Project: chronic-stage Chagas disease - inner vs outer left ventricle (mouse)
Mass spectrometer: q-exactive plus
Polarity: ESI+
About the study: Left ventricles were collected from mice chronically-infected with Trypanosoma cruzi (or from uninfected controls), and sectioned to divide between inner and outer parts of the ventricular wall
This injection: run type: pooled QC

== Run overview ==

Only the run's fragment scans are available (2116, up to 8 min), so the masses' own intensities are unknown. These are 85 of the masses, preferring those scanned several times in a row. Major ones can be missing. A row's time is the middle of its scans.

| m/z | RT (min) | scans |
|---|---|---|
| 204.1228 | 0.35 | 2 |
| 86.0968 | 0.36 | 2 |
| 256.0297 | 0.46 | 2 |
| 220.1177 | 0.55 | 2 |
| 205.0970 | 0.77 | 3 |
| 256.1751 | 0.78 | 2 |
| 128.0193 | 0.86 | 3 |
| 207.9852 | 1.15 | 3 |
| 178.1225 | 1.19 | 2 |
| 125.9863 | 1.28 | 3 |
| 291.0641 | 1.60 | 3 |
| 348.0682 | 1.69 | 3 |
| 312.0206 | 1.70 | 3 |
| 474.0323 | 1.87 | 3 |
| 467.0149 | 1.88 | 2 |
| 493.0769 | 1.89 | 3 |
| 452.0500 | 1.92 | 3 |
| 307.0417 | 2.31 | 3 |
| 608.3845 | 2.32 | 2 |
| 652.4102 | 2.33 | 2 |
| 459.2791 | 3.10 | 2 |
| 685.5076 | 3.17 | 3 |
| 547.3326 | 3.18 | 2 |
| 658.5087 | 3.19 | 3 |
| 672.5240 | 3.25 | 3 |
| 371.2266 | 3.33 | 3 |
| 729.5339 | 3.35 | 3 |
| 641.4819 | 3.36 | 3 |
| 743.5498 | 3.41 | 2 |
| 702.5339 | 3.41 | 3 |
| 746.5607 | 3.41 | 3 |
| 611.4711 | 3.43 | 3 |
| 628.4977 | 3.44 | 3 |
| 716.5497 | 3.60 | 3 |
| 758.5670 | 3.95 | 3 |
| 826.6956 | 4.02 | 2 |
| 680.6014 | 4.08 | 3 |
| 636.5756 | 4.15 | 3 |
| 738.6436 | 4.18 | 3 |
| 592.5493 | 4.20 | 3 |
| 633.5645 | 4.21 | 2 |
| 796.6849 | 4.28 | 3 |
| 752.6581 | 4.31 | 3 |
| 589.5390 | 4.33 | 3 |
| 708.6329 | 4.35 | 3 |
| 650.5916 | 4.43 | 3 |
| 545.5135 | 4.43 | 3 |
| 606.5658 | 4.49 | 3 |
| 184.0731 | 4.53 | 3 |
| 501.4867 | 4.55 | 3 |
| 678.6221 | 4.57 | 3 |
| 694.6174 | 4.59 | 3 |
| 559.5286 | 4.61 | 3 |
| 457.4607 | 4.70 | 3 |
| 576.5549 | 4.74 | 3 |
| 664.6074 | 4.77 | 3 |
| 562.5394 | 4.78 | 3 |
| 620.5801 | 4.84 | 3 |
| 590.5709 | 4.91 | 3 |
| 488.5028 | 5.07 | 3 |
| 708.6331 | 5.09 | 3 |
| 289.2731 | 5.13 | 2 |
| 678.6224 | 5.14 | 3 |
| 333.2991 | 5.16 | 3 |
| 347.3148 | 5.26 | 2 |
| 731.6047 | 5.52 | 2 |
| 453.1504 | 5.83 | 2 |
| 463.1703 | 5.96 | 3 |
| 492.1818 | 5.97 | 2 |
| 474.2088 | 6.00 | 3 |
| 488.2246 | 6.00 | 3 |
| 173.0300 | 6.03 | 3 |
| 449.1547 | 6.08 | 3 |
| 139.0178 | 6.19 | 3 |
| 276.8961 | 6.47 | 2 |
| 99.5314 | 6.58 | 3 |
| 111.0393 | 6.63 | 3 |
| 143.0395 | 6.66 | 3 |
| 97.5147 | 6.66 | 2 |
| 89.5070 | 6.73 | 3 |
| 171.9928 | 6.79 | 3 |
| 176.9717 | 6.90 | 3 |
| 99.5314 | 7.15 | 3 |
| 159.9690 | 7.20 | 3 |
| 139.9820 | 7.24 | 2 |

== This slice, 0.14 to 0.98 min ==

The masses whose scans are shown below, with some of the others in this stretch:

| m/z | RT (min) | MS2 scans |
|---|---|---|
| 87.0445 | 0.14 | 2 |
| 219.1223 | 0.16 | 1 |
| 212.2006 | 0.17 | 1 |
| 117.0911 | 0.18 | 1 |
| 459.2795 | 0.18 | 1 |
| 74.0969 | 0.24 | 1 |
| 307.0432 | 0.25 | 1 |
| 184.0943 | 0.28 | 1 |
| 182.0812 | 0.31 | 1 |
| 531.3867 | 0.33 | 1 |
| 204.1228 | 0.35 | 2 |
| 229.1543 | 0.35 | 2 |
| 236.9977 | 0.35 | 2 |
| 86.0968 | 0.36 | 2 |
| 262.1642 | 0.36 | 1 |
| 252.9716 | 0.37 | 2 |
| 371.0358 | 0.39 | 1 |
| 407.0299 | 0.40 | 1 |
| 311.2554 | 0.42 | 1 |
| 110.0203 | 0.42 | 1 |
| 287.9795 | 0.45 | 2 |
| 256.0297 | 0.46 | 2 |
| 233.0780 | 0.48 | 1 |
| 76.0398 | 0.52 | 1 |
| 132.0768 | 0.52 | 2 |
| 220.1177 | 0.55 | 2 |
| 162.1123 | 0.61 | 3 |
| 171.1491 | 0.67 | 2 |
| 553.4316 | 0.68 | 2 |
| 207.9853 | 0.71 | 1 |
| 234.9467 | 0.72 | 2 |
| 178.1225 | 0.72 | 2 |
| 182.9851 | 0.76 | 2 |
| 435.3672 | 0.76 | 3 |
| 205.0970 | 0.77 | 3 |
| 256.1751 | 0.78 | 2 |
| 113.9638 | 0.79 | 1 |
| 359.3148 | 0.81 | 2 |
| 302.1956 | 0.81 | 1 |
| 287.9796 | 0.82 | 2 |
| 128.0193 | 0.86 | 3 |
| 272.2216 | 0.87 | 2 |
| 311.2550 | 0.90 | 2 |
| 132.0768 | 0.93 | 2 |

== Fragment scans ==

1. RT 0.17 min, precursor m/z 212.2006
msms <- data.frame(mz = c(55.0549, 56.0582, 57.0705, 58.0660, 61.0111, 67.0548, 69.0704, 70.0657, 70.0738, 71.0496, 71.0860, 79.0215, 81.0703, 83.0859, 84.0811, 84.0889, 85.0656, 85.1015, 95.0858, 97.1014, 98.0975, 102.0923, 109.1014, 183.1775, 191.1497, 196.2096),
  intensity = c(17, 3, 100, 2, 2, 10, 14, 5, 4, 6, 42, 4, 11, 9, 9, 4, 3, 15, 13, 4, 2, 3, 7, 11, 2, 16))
Ion formula probably C13H26NO+.
Annotated peaks:
55.0549 C4H7+
57.0705 C4H9+
67.0548 C5H7+
69.0704 C5H9+
70.0657 C4H8N+
71.0496 C4H7O+
71.0860 C5H11+
81.0703 C6H9+
83.0859 C6H11+
84.0811 C5H10N+
85.1015 C6H13+
95.0858 C7H11+
97.1014 C7H13+
109.1014 C8H13+

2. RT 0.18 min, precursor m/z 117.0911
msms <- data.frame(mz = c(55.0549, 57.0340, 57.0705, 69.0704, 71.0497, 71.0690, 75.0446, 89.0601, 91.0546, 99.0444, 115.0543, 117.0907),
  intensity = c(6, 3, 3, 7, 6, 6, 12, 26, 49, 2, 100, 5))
Ion formula C6H13O2+; adduct and structure open. May be an in-source fragment.

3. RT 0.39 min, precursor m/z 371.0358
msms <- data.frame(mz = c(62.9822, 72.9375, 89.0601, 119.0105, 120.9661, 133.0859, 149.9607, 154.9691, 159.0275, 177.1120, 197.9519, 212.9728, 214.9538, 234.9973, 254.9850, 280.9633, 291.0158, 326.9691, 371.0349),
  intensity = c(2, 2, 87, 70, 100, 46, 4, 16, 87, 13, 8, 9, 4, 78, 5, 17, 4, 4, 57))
Ion formula C10H13N4NaO8P+; adduct and structure open.
Annotated peaks:
89.0601 C4H9O2+
119.0105 C5H4NaO2+
371.0349 C10H13N4NaO8P+ (precursor)

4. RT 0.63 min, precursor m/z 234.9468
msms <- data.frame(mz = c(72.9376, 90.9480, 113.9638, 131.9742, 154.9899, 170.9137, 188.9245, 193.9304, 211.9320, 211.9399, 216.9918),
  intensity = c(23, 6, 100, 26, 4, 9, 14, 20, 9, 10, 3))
Likely inorganic or metal-containing ion.

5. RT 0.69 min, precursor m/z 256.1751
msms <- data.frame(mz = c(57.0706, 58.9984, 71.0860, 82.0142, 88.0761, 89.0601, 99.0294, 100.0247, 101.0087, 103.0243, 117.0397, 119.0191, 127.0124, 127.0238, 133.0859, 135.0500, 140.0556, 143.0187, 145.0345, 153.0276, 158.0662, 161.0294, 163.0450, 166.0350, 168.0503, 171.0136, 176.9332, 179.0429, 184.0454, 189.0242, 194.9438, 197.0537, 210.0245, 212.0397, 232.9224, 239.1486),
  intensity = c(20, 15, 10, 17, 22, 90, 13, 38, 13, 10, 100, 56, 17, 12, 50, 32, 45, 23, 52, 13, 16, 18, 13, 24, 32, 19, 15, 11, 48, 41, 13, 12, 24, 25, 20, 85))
Ion formula C10H26NO6+; adduct and structure open.

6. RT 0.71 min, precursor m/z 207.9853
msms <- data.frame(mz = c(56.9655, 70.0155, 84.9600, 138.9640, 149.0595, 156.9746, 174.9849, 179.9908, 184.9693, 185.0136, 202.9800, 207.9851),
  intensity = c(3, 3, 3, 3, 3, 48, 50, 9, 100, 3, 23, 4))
Likely inorganic or metal-containing ion.

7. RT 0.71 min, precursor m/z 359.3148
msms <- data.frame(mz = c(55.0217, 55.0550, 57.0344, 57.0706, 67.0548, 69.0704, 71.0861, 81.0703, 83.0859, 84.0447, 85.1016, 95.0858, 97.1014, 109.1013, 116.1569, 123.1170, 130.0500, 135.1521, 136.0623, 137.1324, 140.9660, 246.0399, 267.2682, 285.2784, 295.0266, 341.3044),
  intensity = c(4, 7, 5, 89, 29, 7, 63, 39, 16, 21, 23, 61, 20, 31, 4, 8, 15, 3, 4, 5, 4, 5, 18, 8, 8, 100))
A weak lead: MG 18:0, C21H42O4, [M+H]+.
Annotated peaks:
55.0550 C4H7+
57.0344 C3H5O+
57.0706 C4H9+
67.0548 C5H7+
69.0704 C5H9+
71.0861 C5H11+
81.0703 C6H9+
83.0859 C6H11+
85.1016 C6H13+
95.0858 C7H11+
97.1014 C7H13+
109.1013 C8H13+
123.1170 C9H15+
137.1324 C10H17+
267.2682 C18H35O+
285.2784 C18H37O2+
341.3044 C21H41O3+

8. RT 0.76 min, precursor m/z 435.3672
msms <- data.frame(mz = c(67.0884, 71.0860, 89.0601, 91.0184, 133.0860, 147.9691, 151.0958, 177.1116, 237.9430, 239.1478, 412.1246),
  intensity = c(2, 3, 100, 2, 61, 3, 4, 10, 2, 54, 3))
[M+H]+ of C24H50O6; a weak lead is CCCCCCCCCCCCCCOCCOCCOCCOCCOCCO or something close to it. Likely class: Organooxygen compounds.
Ranked candidates for C24H50O6 [M+H]+:
0.33 CCCCCCCCCCCCCCOCCOCCOCCOCCOCCO
0.03 CCCCCCCCCCCCC(C)OCCOCCOCCOCCOCCO (in silico)
0.64 none of these
Annotated peaks:
151.0958 C6H15O4+

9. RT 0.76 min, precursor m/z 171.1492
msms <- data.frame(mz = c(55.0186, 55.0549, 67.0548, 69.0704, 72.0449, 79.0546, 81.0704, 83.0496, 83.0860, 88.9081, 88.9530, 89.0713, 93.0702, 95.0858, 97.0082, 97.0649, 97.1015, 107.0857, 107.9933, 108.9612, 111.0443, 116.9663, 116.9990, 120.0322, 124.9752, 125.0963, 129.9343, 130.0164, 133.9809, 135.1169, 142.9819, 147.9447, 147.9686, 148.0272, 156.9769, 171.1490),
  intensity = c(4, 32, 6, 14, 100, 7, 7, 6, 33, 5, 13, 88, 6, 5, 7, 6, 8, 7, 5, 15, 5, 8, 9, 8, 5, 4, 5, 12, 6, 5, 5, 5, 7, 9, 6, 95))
Ion C9H19N2O+, likely [M+H]+ of C9H18N2O; structure open.
Ranked candidates for C9H18N2O [M+H]+:
0.46 3-Cyclohexyl-1,1-dimethylurea, CN(C)C(=O)NC1CCCCC1
0.54 none of these
Annotated peaks:
55.0186 C3H3O+
55.0549 C4H7+
67.0548 C5H7+
69.0704 C5H9+
72.0449 C3H6NO+
79.0546 C6H7+
81.0704 C6H9+
83.0496 C5H7O+
83.0860 C6H11+
89.0713 C3H9N2O+
93.0702 C7H9+
95.0858 C7H11+
97.0649 C6H9O+
97.1015 C7H13+
107.0857 C8H11+
125.0963 C8H13O+
171.1490 C9H19N2O+ (precursor)

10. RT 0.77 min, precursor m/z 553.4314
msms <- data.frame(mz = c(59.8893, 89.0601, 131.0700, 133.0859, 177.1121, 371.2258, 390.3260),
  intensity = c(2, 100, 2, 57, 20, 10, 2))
Ion C29H61O9+, likely [M+H]+ of C29H60O9; structure open.
Ranked candidates for C29H60O9 [M+H]+:
0.14 CCCCCCCCCCCC(C)OCCOCCOCCOCCOCCOCCOCCOCCO
0.11 CCCCCCCCCCCCCOCCOCCOCCOCCOCCOCCOCCOCCO
0.75 none of these
Annotated peaks:
89.0601 C4H9O2+

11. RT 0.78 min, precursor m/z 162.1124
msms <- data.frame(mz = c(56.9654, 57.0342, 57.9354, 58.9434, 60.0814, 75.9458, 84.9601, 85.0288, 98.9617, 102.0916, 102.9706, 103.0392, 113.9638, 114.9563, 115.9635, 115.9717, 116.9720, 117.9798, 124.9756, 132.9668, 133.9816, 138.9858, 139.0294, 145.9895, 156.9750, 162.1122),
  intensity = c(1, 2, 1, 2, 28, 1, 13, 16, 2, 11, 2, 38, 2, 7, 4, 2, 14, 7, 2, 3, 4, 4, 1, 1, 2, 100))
Ion formula C7H16NO3+; adduct and structure open. A better scan would help confirm this.
Annotated peaks:
57.0342 C3H5O+
60.0814 C3H10N+
85.0288 C4H5O2+
102.0916 C5H12NO+
103.0392 C4H7O3+
162.1122 C7H16NO3+ (precursor)

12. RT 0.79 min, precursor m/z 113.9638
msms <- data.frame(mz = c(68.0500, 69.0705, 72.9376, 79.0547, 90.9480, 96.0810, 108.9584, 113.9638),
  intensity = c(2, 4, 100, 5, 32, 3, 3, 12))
Probably not a sample metabolite as such: iron adduct ion, FeC2H4NO+.

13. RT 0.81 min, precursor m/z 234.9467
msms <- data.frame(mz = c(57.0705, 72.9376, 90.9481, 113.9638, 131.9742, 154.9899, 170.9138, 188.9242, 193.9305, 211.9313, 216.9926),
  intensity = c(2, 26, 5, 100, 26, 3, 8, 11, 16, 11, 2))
Likely inorganic or metal-containing ion.

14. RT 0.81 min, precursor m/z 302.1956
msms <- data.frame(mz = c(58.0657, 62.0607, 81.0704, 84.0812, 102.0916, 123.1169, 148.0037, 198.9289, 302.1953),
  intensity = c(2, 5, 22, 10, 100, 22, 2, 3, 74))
[M+H]+ of C15H27NO5; best candidate, uncertain: CC1(C)CC(OC(=O)CCC(=O)O)CC(C)(C)N1CCO.
Ranked candidates for C15H27NO5 [M+H]+:
0.63 CC1(C)CC(OC(=O)CCC(=O)O)CC(C)(C)N1CCO
0.05 CC1(C)CC(O)CC(C)(C)N1CCOC(=O)CCC(=O)O
0.04 CCON1C(C)(C)CC(OC(=O)CCC(=O)O)CC1(C)C
0.03 CC(O)N1C(C)(C)CC(OC(=O)CCC(=O)O)CC1(C)C
0.25 none of these
Annotated peaks:
62.0607 C2H8NO+
81.0704 C6H9+
84.0812 C5H10N+
102.0916 C5H12NO+
123.1169 C9H15+
302.1953 C15H28NO5+ (precursor)

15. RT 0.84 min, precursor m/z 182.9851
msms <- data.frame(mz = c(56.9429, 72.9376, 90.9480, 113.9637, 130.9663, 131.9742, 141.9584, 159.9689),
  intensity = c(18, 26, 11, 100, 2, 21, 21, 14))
Likely inorganic or metal-containing ion.

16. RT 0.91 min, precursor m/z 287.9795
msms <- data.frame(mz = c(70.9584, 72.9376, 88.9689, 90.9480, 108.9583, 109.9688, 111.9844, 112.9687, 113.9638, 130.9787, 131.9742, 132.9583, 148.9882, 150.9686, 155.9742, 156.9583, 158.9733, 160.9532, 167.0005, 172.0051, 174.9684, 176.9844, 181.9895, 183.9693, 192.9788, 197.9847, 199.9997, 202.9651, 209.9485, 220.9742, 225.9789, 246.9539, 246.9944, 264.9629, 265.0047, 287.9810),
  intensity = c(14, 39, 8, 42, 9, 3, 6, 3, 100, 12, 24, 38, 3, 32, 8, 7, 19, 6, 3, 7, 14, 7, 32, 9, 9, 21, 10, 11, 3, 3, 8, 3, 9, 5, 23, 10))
Likely inorganic or metal-containing ion.

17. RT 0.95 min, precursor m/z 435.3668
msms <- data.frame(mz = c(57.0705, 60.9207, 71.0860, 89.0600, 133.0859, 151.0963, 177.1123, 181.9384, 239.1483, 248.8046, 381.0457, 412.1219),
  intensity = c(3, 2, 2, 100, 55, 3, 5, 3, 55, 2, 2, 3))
[M+H]+ of C24H50O6; a weak lead is CCCCCCCCCCCCCCOCCOCCOCCOCCOCCO or something close to it. Likely class: Organooxygen compounds.
Ranked candidates for C24H50O6 [M+H]+:
0.33 CCCCCCCCCCCCCCOCCOCCOCCOCCOCCO
0.03 CCCCCCCCCCCCC(C)OCCOCCOCCOCCOCCO (in silico)
0.64 none of these
Annotated peaks:
239.1483 C10H23O6+

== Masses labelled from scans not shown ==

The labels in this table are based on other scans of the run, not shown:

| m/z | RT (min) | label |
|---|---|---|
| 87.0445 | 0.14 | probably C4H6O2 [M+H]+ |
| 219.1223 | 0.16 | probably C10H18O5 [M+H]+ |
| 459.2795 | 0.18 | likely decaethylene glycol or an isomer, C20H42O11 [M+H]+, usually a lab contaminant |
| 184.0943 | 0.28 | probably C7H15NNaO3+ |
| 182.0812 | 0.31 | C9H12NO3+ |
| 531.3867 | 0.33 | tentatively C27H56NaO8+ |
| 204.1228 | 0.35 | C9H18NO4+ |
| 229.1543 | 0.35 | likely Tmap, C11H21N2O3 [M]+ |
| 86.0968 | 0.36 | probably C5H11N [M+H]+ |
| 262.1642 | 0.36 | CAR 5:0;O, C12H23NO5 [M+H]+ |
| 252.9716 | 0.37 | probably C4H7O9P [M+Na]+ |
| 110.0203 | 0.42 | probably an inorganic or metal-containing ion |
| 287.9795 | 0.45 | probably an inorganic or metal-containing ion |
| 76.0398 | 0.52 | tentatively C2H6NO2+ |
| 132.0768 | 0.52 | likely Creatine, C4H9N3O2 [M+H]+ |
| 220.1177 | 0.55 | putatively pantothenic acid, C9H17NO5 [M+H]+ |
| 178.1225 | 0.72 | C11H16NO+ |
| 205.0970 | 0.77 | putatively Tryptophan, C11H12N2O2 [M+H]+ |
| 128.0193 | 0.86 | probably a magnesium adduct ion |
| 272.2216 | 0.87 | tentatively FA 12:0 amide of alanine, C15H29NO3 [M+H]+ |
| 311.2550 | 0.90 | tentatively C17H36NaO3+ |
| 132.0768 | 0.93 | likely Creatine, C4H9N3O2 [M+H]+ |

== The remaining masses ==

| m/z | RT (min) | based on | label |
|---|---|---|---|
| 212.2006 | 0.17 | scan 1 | tentatively C13H26NO+ |
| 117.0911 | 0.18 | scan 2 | probably C6H13O2+ |
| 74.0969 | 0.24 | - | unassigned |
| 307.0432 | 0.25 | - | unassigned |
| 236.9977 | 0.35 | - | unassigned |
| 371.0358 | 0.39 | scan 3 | C10H13N4NaO8P+ |
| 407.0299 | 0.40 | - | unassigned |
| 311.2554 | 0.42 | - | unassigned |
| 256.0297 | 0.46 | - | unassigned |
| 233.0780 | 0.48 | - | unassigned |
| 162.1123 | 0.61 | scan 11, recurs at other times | probably C7H16NO3+ (perhaps background, or a peak's tail) |
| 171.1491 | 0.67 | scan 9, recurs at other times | probably C9H18N2O [M+H]+ (perhaps background, or a peak's tail) |
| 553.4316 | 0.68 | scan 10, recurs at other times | probably C29H60O9 [M+H]+ (perhaps background, or a peak's tail) |
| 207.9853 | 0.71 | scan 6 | probably an inorganic or metal-containing ion |
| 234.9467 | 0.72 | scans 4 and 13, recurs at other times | probably an inorganic or metal-containing ion (perhaps background, or a peak's tail) |
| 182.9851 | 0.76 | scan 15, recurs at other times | probably an inorganic or metal-containing ion (perhaps background, or a peak's tail) |
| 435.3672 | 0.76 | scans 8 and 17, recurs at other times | tentatively CCCCCCCCCCCCCCOCCOCCOCCOCCOCCO or an isomer, C24H50O6 [M+H]+, usually a lab contaminant (perhaps background, or a peak's tail) |
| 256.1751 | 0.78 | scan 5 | probably C10H26NO6+ |
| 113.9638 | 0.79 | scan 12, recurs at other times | probably an iron adduct ion (perhaps background, or a peak's tail) |
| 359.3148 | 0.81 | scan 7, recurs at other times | tentatively MG 18:0, C21H42O4 [M+H]+ (perhaps background, or a peak's tail) |
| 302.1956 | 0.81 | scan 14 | tentatively CC1(C)CC(OC(=O)CCC(=O)O)CC(C)(C)N1CCO, C15H27NO5 [M+H]+, usually a lab contaminant |
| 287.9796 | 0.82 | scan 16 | probably an inorganic or metal-containing ion |